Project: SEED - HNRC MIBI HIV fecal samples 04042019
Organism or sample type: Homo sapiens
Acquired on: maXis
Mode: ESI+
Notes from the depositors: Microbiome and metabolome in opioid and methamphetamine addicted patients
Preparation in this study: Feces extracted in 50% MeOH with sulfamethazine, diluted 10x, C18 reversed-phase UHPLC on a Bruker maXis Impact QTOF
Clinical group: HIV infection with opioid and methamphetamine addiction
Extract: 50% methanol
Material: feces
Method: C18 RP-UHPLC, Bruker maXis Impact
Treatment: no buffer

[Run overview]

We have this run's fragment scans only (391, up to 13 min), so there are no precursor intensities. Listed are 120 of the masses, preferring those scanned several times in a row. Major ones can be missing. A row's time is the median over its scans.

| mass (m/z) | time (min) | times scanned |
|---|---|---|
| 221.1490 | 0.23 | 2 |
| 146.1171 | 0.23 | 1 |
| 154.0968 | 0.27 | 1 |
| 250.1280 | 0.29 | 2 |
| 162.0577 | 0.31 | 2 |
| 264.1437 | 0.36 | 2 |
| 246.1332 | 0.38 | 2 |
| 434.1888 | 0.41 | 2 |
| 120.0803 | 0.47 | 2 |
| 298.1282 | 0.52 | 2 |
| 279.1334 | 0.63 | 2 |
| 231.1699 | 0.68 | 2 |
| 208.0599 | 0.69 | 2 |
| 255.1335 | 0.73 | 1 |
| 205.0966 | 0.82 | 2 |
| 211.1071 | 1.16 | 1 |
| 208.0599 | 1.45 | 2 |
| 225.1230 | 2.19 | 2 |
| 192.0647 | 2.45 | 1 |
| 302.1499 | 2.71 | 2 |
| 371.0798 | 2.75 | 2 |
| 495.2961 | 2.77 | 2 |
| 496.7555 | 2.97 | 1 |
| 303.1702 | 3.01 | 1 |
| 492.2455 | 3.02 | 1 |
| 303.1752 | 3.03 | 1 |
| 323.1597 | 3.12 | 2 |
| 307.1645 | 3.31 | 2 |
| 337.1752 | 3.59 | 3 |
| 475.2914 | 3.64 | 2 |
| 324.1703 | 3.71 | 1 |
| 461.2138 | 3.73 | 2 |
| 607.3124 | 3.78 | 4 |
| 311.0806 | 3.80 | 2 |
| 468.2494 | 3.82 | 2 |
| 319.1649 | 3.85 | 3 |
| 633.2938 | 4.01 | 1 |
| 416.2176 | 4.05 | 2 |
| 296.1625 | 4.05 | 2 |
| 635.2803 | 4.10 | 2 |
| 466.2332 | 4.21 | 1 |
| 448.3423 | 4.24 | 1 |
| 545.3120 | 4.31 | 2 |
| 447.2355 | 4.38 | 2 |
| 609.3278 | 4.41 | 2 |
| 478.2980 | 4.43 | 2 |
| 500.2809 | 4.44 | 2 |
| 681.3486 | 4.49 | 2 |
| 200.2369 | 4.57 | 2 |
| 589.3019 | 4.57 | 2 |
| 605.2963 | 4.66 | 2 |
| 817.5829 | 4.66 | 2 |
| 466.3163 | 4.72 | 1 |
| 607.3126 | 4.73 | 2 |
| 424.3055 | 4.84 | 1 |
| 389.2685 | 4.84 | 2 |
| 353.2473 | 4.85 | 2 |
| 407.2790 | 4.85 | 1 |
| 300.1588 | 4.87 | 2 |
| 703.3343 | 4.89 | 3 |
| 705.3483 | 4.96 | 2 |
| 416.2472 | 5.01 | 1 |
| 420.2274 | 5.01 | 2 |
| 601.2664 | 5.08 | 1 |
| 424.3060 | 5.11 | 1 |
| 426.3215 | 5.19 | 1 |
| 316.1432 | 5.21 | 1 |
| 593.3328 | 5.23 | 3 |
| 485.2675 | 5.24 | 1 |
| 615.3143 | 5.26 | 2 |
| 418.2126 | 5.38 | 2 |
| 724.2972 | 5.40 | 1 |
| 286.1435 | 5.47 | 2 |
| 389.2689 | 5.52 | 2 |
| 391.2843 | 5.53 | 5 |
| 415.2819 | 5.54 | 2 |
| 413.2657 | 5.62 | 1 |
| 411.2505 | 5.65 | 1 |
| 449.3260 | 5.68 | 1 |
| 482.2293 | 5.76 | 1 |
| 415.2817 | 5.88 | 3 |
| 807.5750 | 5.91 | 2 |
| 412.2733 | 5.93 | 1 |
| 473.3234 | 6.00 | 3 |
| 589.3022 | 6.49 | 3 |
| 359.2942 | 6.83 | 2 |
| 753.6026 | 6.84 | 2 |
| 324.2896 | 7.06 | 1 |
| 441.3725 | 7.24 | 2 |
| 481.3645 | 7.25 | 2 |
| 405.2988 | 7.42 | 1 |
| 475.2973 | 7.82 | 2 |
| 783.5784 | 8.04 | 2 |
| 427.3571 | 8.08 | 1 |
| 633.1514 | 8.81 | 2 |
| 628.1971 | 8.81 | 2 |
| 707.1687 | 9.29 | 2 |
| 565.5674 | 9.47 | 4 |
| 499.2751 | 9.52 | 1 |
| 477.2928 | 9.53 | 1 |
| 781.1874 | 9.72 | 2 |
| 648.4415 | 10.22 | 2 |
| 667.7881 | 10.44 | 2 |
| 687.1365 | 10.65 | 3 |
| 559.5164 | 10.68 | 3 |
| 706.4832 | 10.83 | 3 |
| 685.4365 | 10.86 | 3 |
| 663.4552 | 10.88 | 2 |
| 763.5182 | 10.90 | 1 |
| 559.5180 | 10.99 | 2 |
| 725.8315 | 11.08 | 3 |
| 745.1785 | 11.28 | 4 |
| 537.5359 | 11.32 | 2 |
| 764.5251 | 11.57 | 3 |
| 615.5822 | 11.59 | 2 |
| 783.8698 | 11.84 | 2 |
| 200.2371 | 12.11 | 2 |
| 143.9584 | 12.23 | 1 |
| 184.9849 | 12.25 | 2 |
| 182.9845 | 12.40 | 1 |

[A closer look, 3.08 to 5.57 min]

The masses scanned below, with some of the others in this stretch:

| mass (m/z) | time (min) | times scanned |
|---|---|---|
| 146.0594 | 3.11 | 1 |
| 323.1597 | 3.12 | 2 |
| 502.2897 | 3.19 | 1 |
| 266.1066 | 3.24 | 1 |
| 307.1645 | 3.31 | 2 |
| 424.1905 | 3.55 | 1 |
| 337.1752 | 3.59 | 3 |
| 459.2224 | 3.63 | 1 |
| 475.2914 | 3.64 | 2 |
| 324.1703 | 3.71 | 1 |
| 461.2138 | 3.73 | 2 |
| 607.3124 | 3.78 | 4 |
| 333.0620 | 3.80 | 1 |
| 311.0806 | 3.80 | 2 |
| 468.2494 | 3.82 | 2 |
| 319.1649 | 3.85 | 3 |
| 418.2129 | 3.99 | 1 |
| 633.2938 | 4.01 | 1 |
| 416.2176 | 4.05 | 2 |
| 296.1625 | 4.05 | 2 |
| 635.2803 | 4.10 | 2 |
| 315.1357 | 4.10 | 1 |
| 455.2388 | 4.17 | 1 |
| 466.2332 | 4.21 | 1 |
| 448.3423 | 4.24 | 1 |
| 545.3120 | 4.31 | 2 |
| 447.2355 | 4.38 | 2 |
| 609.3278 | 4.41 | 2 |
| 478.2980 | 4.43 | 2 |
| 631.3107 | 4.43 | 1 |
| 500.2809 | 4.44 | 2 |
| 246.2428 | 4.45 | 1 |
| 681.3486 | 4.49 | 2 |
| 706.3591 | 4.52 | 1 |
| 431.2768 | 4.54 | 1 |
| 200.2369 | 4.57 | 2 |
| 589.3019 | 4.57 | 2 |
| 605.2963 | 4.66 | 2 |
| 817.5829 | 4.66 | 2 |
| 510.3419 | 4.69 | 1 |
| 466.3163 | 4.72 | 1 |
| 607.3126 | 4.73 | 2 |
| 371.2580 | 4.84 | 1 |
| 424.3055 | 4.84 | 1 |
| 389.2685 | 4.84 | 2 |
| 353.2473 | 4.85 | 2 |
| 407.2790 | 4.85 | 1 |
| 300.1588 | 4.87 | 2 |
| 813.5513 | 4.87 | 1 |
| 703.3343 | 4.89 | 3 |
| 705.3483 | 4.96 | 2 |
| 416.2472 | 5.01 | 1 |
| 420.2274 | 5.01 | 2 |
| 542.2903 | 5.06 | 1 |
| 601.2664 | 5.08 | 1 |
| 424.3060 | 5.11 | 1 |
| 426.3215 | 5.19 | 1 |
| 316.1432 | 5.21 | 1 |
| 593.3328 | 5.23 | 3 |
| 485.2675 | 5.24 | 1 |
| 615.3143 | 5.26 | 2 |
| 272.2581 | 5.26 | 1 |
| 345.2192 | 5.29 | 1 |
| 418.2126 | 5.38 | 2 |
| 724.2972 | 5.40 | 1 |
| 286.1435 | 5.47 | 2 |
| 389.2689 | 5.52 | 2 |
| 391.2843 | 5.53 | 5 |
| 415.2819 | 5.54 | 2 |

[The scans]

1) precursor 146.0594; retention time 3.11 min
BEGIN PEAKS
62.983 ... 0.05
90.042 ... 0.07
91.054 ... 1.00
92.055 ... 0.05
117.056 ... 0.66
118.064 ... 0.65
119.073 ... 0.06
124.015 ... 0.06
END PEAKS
The ion is C9H8NO+. This scan alone may not settle the call. (p = 0.97).
Assigned peaks: 118.064 = C8H8N+ (CO lost); 117.056 = C8H7N+•; 91.054 = C7H7+ (C2HNO lost)

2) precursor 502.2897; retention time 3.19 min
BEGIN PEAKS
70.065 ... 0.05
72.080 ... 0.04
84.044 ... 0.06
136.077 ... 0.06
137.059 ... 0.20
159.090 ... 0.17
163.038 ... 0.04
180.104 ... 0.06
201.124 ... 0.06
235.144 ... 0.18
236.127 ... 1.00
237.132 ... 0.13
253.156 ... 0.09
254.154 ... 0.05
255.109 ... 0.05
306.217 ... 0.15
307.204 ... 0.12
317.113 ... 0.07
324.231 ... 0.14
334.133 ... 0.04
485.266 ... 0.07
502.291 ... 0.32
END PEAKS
Tentative composition C27H40N3O6+. (p = 0.60).
Assigned peaks: 502.291 = C27H40N3O6+ precursor; 324.231 = C22H30NO+; 317.113 = C16H17N2O5+; 307.204 = C22H27O+; 306.217 = C17H28N3O2+; 254.154 = C17H20NO+; 236.127 = C13H18NO3+; 163.038 = C9H7O3+; 159.090 = C10H11N2+; 137.059 = C8H9O2+; 84.044 = C4H6NO+; 72.080 = C4H10N+; 70.065 = C4H8N+
Chance of each structure for C27H39N3O6 [M+H]+: COc1cc(CCC(=O)NCCCN(CCCCN)C(=O)CCc2ccc(O)c(OC)c2)ccc1O (in silico): 0.09; COc1cc(CCC(=O)NCCCCNCCCNC(=O)CCc2ccc(O)c(OC)c2)ccc1O (in silico): 0.04; something else: 0.87

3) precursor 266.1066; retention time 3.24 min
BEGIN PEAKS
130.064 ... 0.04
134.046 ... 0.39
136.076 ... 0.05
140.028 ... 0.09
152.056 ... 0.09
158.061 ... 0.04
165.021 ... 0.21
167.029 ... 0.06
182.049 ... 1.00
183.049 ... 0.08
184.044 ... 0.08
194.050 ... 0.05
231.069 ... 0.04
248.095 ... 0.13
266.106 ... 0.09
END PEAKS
[M+H]+ of C11H15N5OS, probably CSc1nc(NCC=C(C)CO)c2[nH]cnc2n1. (p = 0.73). Likely class: Imidazopyrimidines.
Assigned peaks: 266.106 = C11H16N5OS+ precursor; 248.095 = C11H14N5S+ (H2O lost); 231.069 = C11H11N4S+ (H2O + NH3 lost); 182.049 = C6H8N5S+ (*Nc1nc(SC)nc2nc[nH]c12); 165.021 = C6H5N4S+ (*c1nc(SC)nc2nc[nH]c12); 152.056 = C5H6N5O+; 140.028 = C5H6N3S+; 136.076 = C8H10NO+; 134.046 = C5H4N5+; 130.064 = C9H8N+
Chance of each structure for C11H15N5OS [M+H]+: CSc1nc(NCC=C(C)CO)c2[nH]cnc2n1: 0.73; something else: 0.27

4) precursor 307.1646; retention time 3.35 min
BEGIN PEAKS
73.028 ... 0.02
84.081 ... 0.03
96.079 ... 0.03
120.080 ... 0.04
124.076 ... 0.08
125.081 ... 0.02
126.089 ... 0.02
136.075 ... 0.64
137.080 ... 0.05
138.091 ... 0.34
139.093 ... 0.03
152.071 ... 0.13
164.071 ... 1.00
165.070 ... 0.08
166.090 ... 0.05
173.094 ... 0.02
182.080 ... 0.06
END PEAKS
The ion is C16H23N2O4+. This scan alone may not settle the call. (p = 0.97).
Assigned peaks: 182.080 = C9H12NO3+; 164.071 = C9H10NO2+; 152.071 = C8H10NO2+; 138.091 = C8H12NO+; 136.075 = C8H10NO+; 124.076 = C7H10NO+

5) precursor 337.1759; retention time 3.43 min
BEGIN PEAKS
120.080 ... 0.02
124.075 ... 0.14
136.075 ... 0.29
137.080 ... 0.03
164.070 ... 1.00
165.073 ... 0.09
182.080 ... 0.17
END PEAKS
Tentative composition C17H25N2O5+. (p = 0.54).
Assigned peaks: 182.080 = C9H12NO3+; 164.070 = C9H10NO2+; 136.075 = C8H10NO+; 124.075 = C7H10NO+

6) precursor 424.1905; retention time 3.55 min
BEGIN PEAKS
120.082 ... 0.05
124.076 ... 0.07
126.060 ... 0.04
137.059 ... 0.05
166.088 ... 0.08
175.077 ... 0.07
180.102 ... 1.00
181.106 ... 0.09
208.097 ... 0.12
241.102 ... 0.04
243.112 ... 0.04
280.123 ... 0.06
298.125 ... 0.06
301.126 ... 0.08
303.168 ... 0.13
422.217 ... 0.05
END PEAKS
Tentative composition C20H30N3O5S+. This scan alone may not settle the call. (p = 0.56).
Assigned peaks: 303.168 = C17H23N2O3+; 301.126 = C18H21O2S+; 298.125 = C18H20NOS+; 243.112 = C14H15N2O2+; 180.102 = C10H14NO2+; 166.088 = C6H16NO2S+; 137.059 = C8H9O2+; 124.076 = C7H10NO+

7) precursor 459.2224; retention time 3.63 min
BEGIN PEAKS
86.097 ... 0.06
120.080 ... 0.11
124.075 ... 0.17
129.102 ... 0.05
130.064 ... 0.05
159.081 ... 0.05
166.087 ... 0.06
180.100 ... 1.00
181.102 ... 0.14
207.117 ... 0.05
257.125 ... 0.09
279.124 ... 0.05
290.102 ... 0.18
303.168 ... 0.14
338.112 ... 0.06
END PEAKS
Fragments with one fitting formula: 129.102 C6H13N2O+, 120.080 C8H10N+.

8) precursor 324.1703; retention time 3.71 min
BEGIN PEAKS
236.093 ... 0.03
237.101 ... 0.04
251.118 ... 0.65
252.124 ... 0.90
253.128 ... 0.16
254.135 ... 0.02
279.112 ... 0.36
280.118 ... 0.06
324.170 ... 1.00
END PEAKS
Tentatively COc1ccc(-c2nc3ccc(C)cn3c2CC(=O)N(C)C)cc1 or a related isomer (C19H21N3O2, [M+H]+). (p = 0.52). Likely class: Azoles.
Assigned peaks: 324.170 = C19H22N3O2+ precursor; 279.112 = C17H15N2O2+ (C2H7N lost); 252.124 = C16H16N2O+•; 237.101 = C15H13N2O+ (C4H9NO lost)
Chance of each structure for C19H21N3O2 [M+H]+: COc1ccc(-c2nc3ccc(C)cn3c2CC(=O)N(C)C)cc1: 0.13; Cc1ccc(-c2[nH]c3cc(=O)c(C)cn3c2CC(=O)N(C)C)cc1: 0.06; Cc1ccc(-c2nc3c(O)cc(C)cn3c2CC(=O)N(C)C)cc1: 0.05; something else: 0.76

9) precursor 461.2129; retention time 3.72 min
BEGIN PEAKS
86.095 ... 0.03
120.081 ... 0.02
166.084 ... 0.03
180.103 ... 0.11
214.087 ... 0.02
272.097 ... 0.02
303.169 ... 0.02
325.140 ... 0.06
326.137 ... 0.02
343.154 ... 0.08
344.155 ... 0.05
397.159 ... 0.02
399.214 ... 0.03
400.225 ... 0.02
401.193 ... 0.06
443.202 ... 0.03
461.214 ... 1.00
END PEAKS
Mass differences fit H2O to 443.202. Fragments with one fitting formula: 120.081 C8H10N+, 86.095 C5H12N+.

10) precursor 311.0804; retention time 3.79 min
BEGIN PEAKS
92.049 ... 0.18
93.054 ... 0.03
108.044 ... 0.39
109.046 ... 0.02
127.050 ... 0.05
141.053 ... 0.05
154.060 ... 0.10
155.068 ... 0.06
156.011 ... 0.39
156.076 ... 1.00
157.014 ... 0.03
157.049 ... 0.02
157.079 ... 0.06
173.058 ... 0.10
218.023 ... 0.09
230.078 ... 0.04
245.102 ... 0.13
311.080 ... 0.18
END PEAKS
[M+H]+ of C12H14N4O4S, probably Sulfadimethoxine, COc1cc(NS(=O)(=O)c2ccc(N)cc2)nc(OC)n1. (p = 0.79). Likely class: Benzene and substituted derivatives.
Assigned peaks: 311.080 = C12H15N4O4S+ precursor; 245.102 = C12H13N4O2+ (H2O2S lost); 218.023 = C6H8N3O4S+ (*S(=O)(=O)Nc1cc(OC)nc(OC)n1); 156.076 = C6H10N3O2+ (*Nc1cc(OC)nc(OC)n1); 156.011 = C6H6NO2S+ (*S(=O)(=O)c1ccc(N)cc1); 154.060 = C6H8N3O2+ (*Nc1cc(OC)nc(OC)n1); 127.050 = C5H7N2O2+; 108.044 = C6H6NO+; 92.049 = C6H6N+ (*c1ccc(N)cc1)
Chance of each structure for C12H14N4O4S [M+H]+: Sulfadimethoxine, COc1cc(NS(=O)(=O)c2ccc(N)cc2)nc(OC)n1: 0.79; sulphamoprine, COc1cc(OC)nc(NS(=O)(=O)c2ccc(N)cc2)n1: 0.09; Sulfadoxine, COc1ncnc(NS(=O)(=O)c2ccc(N)cc2)c1OC: 0.05; something else: 0.07

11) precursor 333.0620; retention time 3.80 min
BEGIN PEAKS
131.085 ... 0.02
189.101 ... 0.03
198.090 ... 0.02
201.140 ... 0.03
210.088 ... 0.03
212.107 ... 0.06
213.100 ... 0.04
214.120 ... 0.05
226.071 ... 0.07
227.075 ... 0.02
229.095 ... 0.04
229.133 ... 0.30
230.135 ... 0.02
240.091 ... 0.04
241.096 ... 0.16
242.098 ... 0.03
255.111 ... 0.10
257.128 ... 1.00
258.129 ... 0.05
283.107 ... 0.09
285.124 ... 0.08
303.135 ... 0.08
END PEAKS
Elutes with scan 10, and together they fit one molecule, C12H14N4O4S, as [M+H]+ there and [M+Na]+ here. So this ion is probably C12H14N4NaO4S+.

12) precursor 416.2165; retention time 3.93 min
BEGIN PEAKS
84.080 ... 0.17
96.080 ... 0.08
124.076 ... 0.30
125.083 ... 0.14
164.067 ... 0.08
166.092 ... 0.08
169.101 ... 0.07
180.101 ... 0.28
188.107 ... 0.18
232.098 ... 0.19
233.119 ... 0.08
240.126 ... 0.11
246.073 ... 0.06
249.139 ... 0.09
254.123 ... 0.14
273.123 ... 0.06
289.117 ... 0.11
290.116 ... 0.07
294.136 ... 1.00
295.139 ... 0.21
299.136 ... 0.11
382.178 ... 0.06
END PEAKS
Fragments with one fitting formula: 169.101 C13H13+, 96.080 C6H10N+.

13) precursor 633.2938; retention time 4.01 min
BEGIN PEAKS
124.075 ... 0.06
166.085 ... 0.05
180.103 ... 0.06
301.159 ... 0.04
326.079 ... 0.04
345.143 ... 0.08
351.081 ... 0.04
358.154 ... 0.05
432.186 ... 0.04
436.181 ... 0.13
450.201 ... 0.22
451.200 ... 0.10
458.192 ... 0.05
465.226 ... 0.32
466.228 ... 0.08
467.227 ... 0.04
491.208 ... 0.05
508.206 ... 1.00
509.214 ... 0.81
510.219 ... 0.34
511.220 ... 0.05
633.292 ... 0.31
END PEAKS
Tentative composition C34H41N4O8+. (p = 0.59).
Assigned peaks: 633.292 = C34H41N4O8+ precursor; 509.214 = C29H33O8+; 508.206 = C27H30N3O7+; 467.227 = C25H31N4O5+; 451.200 = C29H27N2O3+; 450.201 = C25H28N3O5+; 358.154 = C22H20N3O2+; 345.143 = C18H21N2O5+; 301.159 = C10H25N2O8+; 166.085 = C9H12NO2+; 124.075 = C7H10NO+

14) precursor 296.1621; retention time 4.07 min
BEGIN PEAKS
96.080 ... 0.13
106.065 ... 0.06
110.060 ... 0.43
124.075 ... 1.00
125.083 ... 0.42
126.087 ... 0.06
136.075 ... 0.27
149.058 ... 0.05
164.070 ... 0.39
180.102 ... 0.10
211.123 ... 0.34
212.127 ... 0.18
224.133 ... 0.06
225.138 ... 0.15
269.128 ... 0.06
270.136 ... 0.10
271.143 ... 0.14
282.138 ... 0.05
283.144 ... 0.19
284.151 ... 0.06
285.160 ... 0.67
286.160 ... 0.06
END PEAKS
Fragments with one fitting formula: 136.075 C8H10NO+, 124.075 C7H10NO+, 110.060 C6H8NO+, 106.065 C7H8N+, 96.080 C6H10N+.

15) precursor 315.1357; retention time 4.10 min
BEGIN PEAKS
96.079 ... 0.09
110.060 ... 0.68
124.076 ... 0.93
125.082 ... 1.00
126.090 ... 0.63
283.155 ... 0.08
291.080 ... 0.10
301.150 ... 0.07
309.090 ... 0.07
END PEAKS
Fragments with one fitting formula: 124.076 C7H10NO+, 110.060 C6H8NO+.

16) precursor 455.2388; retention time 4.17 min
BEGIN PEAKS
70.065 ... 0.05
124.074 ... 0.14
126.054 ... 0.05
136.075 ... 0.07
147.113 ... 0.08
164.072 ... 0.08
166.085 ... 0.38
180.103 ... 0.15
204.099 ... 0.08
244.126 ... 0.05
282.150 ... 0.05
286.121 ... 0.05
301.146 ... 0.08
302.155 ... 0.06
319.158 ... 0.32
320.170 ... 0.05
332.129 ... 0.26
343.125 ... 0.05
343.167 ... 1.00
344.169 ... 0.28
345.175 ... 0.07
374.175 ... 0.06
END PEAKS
Fragments with one fitting formula: 136.075 C8H10NO+, 126.054 C6H8NO2+, 70.065 C4H8N+.

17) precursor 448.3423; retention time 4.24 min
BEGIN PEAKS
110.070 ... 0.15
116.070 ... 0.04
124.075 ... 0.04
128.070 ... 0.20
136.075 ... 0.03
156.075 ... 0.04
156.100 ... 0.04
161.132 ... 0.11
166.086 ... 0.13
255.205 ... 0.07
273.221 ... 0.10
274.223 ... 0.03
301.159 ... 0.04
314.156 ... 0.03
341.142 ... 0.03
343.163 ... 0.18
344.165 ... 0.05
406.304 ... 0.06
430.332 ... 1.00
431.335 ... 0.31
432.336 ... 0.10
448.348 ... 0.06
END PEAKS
The ion is C27H46NO4+. (p = 0.98). Likely class: Steroids and steroid derivatives. This scan alone may not settle the call.
Assigned peaks: 430.332 = C27H44NO3+ (H2O lost); 273.221 = C19H29O+; 166.086 = C9H12NO2+; 161.132 = C12H17+; 156.100 = C8H14NO2+; 128.070 = C6H10NO2+; 124.075 = C7H10NO+; 116.070 = C5H10NO2+

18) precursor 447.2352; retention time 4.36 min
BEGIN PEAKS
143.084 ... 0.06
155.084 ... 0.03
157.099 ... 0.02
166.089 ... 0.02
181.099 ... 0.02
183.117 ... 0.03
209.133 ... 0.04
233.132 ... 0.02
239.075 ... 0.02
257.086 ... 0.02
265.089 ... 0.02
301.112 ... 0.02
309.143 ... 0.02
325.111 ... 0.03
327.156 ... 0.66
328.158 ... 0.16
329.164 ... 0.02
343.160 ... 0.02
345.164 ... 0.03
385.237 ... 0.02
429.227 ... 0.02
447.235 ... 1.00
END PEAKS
Tentatively pravastatin, CCC(C)C(=O)OC1CC(O)C=C2C=CC(C)C(CCC(O)CC(O)CC(=O)O)C21 or a related isomer (C23H36O7, [M+Na]+). (p = 0.60).
Assigned peaks: 447.235 = C23H36NaO7+ precursor; 345.164 = C18H26NaO5+; 327.156 = C18H24NaO4+; 183.117 = C14H15+; 155.084 = C12H11+; 143.084 = C11H11+
Chance of each structure for C23H36O7 [M+Na]+: pravastatin, CCC(C)C(=O)OC1CC(O)C=C2C=CC(C)C(CCC(O)CC(O)CC(=O)O)C21: 0.27; CCC(C)C(=O)OC1CC=CC2=CC(O)C(C)C(CCC(O)CC(O)CC(=O)O)C21: 0.11; CCC(C)C(=O)OC1(O)CC(O)C=C2C=CC(C)C(CCCCC(O)CC(=O)O)C21: 0.07; CC(C)CC(=O)OC1CC(O)C=C2C=CC(C)C(CCC(O)CC(O)CC(=O)O)C21: 0.05; something else: 0.50

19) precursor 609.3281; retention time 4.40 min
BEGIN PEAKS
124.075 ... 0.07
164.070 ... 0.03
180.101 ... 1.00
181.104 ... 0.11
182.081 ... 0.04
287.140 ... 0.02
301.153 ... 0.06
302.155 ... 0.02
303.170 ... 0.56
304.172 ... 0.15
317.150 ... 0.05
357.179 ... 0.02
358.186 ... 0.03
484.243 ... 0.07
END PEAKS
Likely formula C33H44N4O7 ([M+H]+, ion C33H45N4O7+). (p = 0.87). Likely class: Tetrapyrroles and derivatives.
Assigned peaks: 484.243 = C26H34N3O6+; 317.150 = C17H21N2O4+; 303.170 = C17H23N2O3+; 301.153 = C17H21N2O3+; 182.081 = C9H12NO3+; 180.101 = C10H14NO2+; 124.075 = C7H10NO+

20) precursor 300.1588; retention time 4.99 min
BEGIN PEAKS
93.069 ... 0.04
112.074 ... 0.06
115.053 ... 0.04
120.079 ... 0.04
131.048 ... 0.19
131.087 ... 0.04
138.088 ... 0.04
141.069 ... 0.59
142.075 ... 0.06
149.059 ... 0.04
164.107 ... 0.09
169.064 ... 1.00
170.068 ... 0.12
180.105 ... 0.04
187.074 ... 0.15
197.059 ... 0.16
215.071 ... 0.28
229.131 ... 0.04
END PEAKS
The ion is C18H22NO3+. (p = 1.00).
Assigned peaks: 197.059 = C13H9O2+; 187.074 = C12H11O2+; 169.064 = C12H9O+; 164.107 = C10H14NO+; 141.069 = C11H9+; 131.048 = C9H7O+; 115.053 = C9H7+; 112.074 = C6H10NO+

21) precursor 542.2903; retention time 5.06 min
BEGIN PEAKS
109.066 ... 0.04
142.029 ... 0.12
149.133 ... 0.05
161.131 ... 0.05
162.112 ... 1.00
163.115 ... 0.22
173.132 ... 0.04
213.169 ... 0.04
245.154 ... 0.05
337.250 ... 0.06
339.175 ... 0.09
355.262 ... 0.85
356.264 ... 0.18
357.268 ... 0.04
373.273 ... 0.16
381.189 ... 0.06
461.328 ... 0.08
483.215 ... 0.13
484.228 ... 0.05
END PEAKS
Mass differences fit C3H9N to 483.215. Fragments with one fitting formula: 162.112 C7H16NO3+.

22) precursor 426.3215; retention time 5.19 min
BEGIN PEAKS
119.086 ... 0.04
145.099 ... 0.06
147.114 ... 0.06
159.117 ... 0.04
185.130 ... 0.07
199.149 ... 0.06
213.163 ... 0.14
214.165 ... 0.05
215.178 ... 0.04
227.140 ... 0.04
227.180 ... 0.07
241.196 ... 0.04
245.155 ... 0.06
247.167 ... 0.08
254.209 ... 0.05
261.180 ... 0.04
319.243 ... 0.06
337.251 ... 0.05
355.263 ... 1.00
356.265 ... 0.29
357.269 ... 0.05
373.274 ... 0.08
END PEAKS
cholic acid, CC(CCC(=O)O)C1CCC2C3C(O)CC4CC(O)CCC4(C)C3CC(O)C12C or a close isomer (C24H40O5, [M+NH4]+). (p = 0.90). Likely class: Steroids and steroid derivatives. This scan alone may not settle the call.
Assigned peaks: 355.263 = C24H35O2+; 337.251 = C24H33O+; 254.209 = C15H28NO2+; 215.178 = C16H23+; 213.163 = C16H21+; 159.117 = C12H15+; 119.086 = C9H11+
Chance of each structure for C24H40O5 [M+NH4]+: cholic acid, CC(CCC(=O)O)C1CCC2C3C(O)CC4CC(O)CCC4(C)C3CC(O)C12C: 0.35; CC(CCC(=O)O)C1C(O)CC2C3C(O)CC4CCCCC4(C)C3CC(O)C21C: 0.05; CC(CCC(=O)O)C1CC(O)C2C3CCC4CC(O)CCC4(C)C3C(O)CC12C: 0.05; avicholic acid, CC(CCC(=O)O)C1C(O)CC2C3C(O)CC4CC(O)CCC4(C)C3CCC21C: 0.04; CC(CCC(=O)O)C1CCC2C3C(O)CC4CC(O)CCC4(C)C3C(O)CC12C: 0.03; something else: 0.48

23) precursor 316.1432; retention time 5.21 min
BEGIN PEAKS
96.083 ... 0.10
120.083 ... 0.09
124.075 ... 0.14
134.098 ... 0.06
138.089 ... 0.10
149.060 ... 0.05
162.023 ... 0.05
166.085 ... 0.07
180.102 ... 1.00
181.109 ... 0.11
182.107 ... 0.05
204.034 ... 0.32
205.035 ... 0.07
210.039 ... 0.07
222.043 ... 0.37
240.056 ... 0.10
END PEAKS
Probably not a sample metabolite as such: calcium adduct ion, CaC13H26NO5+. (p = 0.51)

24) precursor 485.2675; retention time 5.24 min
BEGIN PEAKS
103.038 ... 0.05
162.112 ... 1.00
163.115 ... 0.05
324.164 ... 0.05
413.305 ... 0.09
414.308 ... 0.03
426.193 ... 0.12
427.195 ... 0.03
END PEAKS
Mass differences fit C3H9N to 426.193. Fragments with one fitting formula: 162.112 C7H16NO3+.

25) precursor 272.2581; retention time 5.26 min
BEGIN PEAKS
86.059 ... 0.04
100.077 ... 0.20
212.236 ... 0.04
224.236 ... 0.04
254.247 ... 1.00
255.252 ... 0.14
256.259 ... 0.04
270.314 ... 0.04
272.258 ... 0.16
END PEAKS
Tentative composition C16H34NO2+. This scan alone may not settle the call. (p = 0.86).
Assigned peaks: 272.258 = C16H34NO2+ precursor; 254.247 = C16H32NO+ (H2O lost); 224.236 = C15H30N+ (CH4O2 lost)

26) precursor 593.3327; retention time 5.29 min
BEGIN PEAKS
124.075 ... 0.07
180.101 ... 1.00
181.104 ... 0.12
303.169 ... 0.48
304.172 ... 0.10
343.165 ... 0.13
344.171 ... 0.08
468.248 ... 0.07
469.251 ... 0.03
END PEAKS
[M+H]+ of C33H44N4O6; best candidate, uncertain: Urobilinogen, CCC1=C(C)C(Cc2[nH]c(Cc3[nH]c(CC4NC(=O)C(C)=C4CC)c(C)c3CCC(=O)O)c(CCC(=O)O)c2C)NC1=O. (p = 0.65).
Assigned peaks: 468.248 = C26H34N3O5+; 343.165 = C19H23N2O4+; 303.169 = C17H23N2O3+; 180.101 = C10H14NO2+; 124.075 = C7H10NO+
Chance of each structure for C33H44N4O6 [M+H]+: Urobilinogen, CCC1=C(C)C(Cc2[nH]c(Cc3[nH]c(CC4NC(=O)C(C)=C4CC)c(C)c3CCC(=O)O)c(CCC(=O)O)c2C)NC1=O: 0.65; CCC1=C(C)C(Cc2[nH]c(Cc3[nH]c(CC4NC(=O)C(CC)=C4C)c(C)c3CCC(=O)O)c(CCC(=O)O)c2C)NC1=O: 0.06; something else: 0.29

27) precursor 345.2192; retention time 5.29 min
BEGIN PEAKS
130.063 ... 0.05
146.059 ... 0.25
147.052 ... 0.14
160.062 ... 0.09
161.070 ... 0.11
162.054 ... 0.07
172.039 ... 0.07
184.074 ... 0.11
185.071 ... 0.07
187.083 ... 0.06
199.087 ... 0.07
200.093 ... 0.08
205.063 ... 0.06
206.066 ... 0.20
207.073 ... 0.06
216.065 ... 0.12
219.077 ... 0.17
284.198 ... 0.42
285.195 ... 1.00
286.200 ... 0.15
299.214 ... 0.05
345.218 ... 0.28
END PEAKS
Likely formula C20H28N2O3 ([M+H]+, ion C20H29N2O3+). (p = 0.85).
Assigned peaks: 345.218 = C20H29N2O3+ precursor; 285.195 = C18H25N2O+ (C2H4O2 lost); 219.077 = C11H11N2O3+; 216.065 = C12H10NO3+; 172.039 = C10H6NO2+; 162.054 = C9H8NO2+; 161.070 = C9H9N2O+; 146.059 = C9H8NO+

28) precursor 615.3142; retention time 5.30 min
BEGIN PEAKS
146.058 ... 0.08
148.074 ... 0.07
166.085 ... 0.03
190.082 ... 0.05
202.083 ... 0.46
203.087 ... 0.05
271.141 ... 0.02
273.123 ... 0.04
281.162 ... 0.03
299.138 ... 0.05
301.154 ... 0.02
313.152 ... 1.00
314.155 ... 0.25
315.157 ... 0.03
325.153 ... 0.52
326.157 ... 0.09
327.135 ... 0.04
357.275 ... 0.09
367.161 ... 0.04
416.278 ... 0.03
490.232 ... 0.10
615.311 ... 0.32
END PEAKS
Elutes with scan 26, and the two masses fit one molecule, C33H44N4O6, as [M+H]+ there and [M+Na]+ here. [M+Na]+ of C33H44N4O6, probably Urobilinogen, CCC1=C(C)C(Cc2[nH]c(Cc3[nH]c(CC4NC(=O)C(C)=C4CC)c(C)c3CCC(=O)O)c(CCC(=O)O)c2C)NC1=O. (p = 0.71). Likely class: Tetrapyrroles and derivatives.
Assigned peaks: 615.311 = C33H44N4NaO6+ precursor; 325.153 = C19H21N2O3+; 313.152 = C16H22N2NaO3+; 299.138 = C17H19N2O3+; 202.083 = C10H13NNaO2+; 190.082 = C6H12N3O4+; 148.074 = C9H10NO+
Chance of each structure for C33H44N4O6 [M+Na]+: Urobilinogen, CCC1=C(C)C(Cc2[nH]c(Cc3[nH]c(CC4NC(=O)C(C)=C4CC)c(C)c3CCC(=O)O)c(CCC(=O)O)c2C)NC1=O: 0.71; CCC1=C(C)C(Cc2[nH]c(Cc3[nH]c(CC4NC(=O)C(CC)=C4C)c(C)c3CCC(=O)O)c(CCC(=O)O)c2C)NC1=O: 0.08; something else: 0.21

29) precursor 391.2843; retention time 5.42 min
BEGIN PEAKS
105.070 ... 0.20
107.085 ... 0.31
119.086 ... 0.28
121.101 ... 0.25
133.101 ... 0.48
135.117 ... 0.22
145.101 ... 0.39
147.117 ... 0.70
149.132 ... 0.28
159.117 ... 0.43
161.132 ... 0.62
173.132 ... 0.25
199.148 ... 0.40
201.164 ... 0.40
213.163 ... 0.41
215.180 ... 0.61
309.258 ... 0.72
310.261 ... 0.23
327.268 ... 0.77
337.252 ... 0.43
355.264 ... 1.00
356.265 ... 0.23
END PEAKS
Level 2: 12-Ketolithocholic acid | C24H38O4 | [M+H]+ | CC(CCC(=O)O)C1CCC2C3CCC4CC(O)CCC4(C)C3CC(=O)C12C. (Lipids and lipid-like molecules > Steroids and steroid derivatives).
Assigned peaks: 337.252 = C24H33O+ (3 H2O lost); 327.268 = C23H35O+ (CH2O2 + H2O lost); 215.180 = C16H23+; 213.163 = C16H21+; 199.148 = C15H19+; 173.132 = C13H17+; 161.132 = C12H17+; 159.117 = C12H15+; 149.132 = C11H17+; 147.117 = C11H15+; 145.101 = C11H13+; 135.117 = C10H15+; 133.101 = C10H13+; 121.101 = C9H13+; 119.086 = C9H11+; 107.085 = C8H11+; 105.070 = C8H9+

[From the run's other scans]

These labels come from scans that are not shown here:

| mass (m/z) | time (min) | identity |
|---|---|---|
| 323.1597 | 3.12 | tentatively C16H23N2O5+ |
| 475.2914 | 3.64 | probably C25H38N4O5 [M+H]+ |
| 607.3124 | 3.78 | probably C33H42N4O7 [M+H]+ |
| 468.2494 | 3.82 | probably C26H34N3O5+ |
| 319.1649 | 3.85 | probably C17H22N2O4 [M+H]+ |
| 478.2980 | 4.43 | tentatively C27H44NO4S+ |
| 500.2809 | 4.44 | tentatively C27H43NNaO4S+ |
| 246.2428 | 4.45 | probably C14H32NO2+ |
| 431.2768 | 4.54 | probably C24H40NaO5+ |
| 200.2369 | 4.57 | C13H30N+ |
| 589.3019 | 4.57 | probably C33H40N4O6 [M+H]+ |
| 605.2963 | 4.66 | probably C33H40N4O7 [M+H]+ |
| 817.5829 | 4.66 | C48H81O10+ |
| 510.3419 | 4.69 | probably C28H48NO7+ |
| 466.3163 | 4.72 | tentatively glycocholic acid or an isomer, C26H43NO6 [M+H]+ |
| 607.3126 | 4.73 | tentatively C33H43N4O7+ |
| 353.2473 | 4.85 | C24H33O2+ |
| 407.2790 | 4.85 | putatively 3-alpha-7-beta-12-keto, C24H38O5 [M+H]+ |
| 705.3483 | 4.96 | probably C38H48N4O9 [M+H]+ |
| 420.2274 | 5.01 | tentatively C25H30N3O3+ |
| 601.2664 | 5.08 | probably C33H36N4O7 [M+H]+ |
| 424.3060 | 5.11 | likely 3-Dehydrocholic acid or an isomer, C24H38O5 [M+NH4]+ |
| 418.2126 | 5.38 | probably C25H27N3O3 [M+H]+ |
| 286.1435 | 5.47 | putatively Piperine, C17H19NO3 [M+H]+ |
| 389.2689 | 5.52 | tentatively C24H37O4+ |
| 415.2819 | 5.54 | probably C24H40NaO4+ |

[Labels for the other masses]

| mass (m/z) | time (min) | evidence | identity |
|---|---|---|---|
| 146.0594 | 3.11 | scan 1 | probably C9H8NO+ |
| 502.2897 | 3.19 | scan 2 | tentatively C27H40N3O6+ |
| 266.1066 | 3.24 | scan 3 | likely CSc1nc(NCC=C(C)CO)c2[nH]cnc2n1, C11H15N5OS [M+H]+ |
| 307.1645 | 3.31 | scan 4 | probably C16H23N2O4+ |
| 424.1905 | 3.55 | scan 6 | tentatively C20H30N3O5S+ |
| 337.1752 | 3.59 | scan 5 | tentatively C17H25N2O5+ |
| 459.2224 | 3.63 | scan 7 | unassigned |
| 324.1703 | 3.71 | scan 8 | tentatively COc1ccc(-c2nc3ccc(C)cn3c2CC(=O)N(C)C)cc1 or an isomer, C19H21N3O2 [M+H]+ |
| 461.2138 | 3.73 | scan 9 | unassigned |
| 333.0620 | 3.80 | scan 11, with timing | probably [M+Na]+ of the molecule that gives 311.0806 (likely Sulfadimethoxine), often an added standard |
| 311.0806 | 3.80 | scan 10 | likely Sulfadimethoxine, C12H14N4O4S [M+H]+, often an added standard |
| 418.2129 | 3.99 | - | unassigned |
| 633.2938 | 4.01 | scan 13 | tentatively C34H41N4O8+ |
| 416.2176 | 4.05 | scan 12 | unassigned |
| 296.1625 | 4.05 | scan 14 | unassigned |
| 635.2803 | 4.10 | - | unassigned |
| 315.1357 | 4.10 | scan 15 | unassigned |
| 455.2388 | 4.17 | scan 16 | unassigned |
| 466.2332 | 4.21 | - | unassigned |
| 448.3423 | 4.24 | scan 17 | probably C27H46NO4+ |
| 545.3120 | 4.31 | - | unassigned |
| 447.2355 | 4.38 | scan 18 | tentatively pravastatin or an isomer, C23H36O7 [M+Na]+ |
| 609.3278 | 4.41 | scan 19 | probably C33H44N4O7 [M+H]+ |
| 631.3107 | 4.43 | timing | probably [M+Na]+ of the molecule that gives 609.3278 (C33H44N4O7) |
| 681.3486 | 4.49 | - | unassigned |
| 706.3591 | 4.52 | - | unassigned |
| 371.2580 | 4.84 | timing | probably [M+H-2H2O]+ of the molecule that gives 407.2790 (putatively 3-alpha-7-beta-12-keto) |
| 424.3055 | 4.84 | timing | probably [M+NH4]+ of the molecule that gives 407.2790 (putatively 3-alpha-7-beta-12-keto) |
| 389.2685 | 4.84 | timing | probably [M+H-H2O]+ of the molecule that gives 407.2790 (putatively 3-alpha-7-beta-12-keto) |
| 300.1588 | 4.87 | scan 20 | C18H22NO3+ |
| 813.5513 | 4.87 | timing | probably [2M+H]+ of the molecule that gives 407.2790 (putatively 3-alpha-7-beta-12-keto) |
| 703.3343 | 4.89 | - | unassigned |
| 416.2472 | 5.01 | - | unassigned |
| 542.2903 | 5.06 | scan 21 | unassigned |
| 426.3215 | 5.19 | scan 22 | likely cholic acid or an isomer, C24H40O5 [M+NH4]+ |
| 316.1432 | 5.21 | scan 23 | probably a calcium adduct ion |
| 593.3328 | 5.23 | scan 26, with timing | probably [M+H]+ of the molecule that gives 615.3143 (likely Urobilinogen) |
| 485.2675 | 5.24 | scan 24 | unassigned |
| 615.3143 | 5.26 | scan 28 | likely Urobilinogen, C33H44N4O6 [M+Na]+ |
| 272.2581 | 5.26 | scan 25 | tentatively C16H34NO2+ |
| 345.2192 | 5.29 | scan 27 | probably C20H28N2O3 [M+H]+ |
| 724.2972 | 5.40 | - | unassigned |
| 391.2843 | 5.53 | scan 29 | putatively 12-Ketolithocholic acid, C24H38O4 [M+H]+ |

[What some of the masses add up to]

- At 3.80 min, 2 masses probably come from one molecule, likely Sulfadimethoxine (C12H14N4O4S), often an added standard: 311.0806 [M+H]+ and 333.0620 [M+Na]+.
- At 4.41 min, 2 masses probably come from one molecule, C33H44N4O7: 609.3278 [M+H]+ and 631.3107 [M+Na]+.
- At 4.85 min, 5 masses probably come from one molecule, putatively 3-alpha-7-beta-12-keto (C24H38O5): 407.2790 [M+H]+, 424.3055 [M+NH4]+, 389.2685 [M+H-H2O]+, 371.2580 [M+H-2H2O]+ and 813.5513 [2M+H]+.
- At 5.26 min, 2 masses probably come from one molecule, likely Urobilinogen (C33H44N4O6): 615.3143 [M+Na]+ and 593.3328 [M+H]+.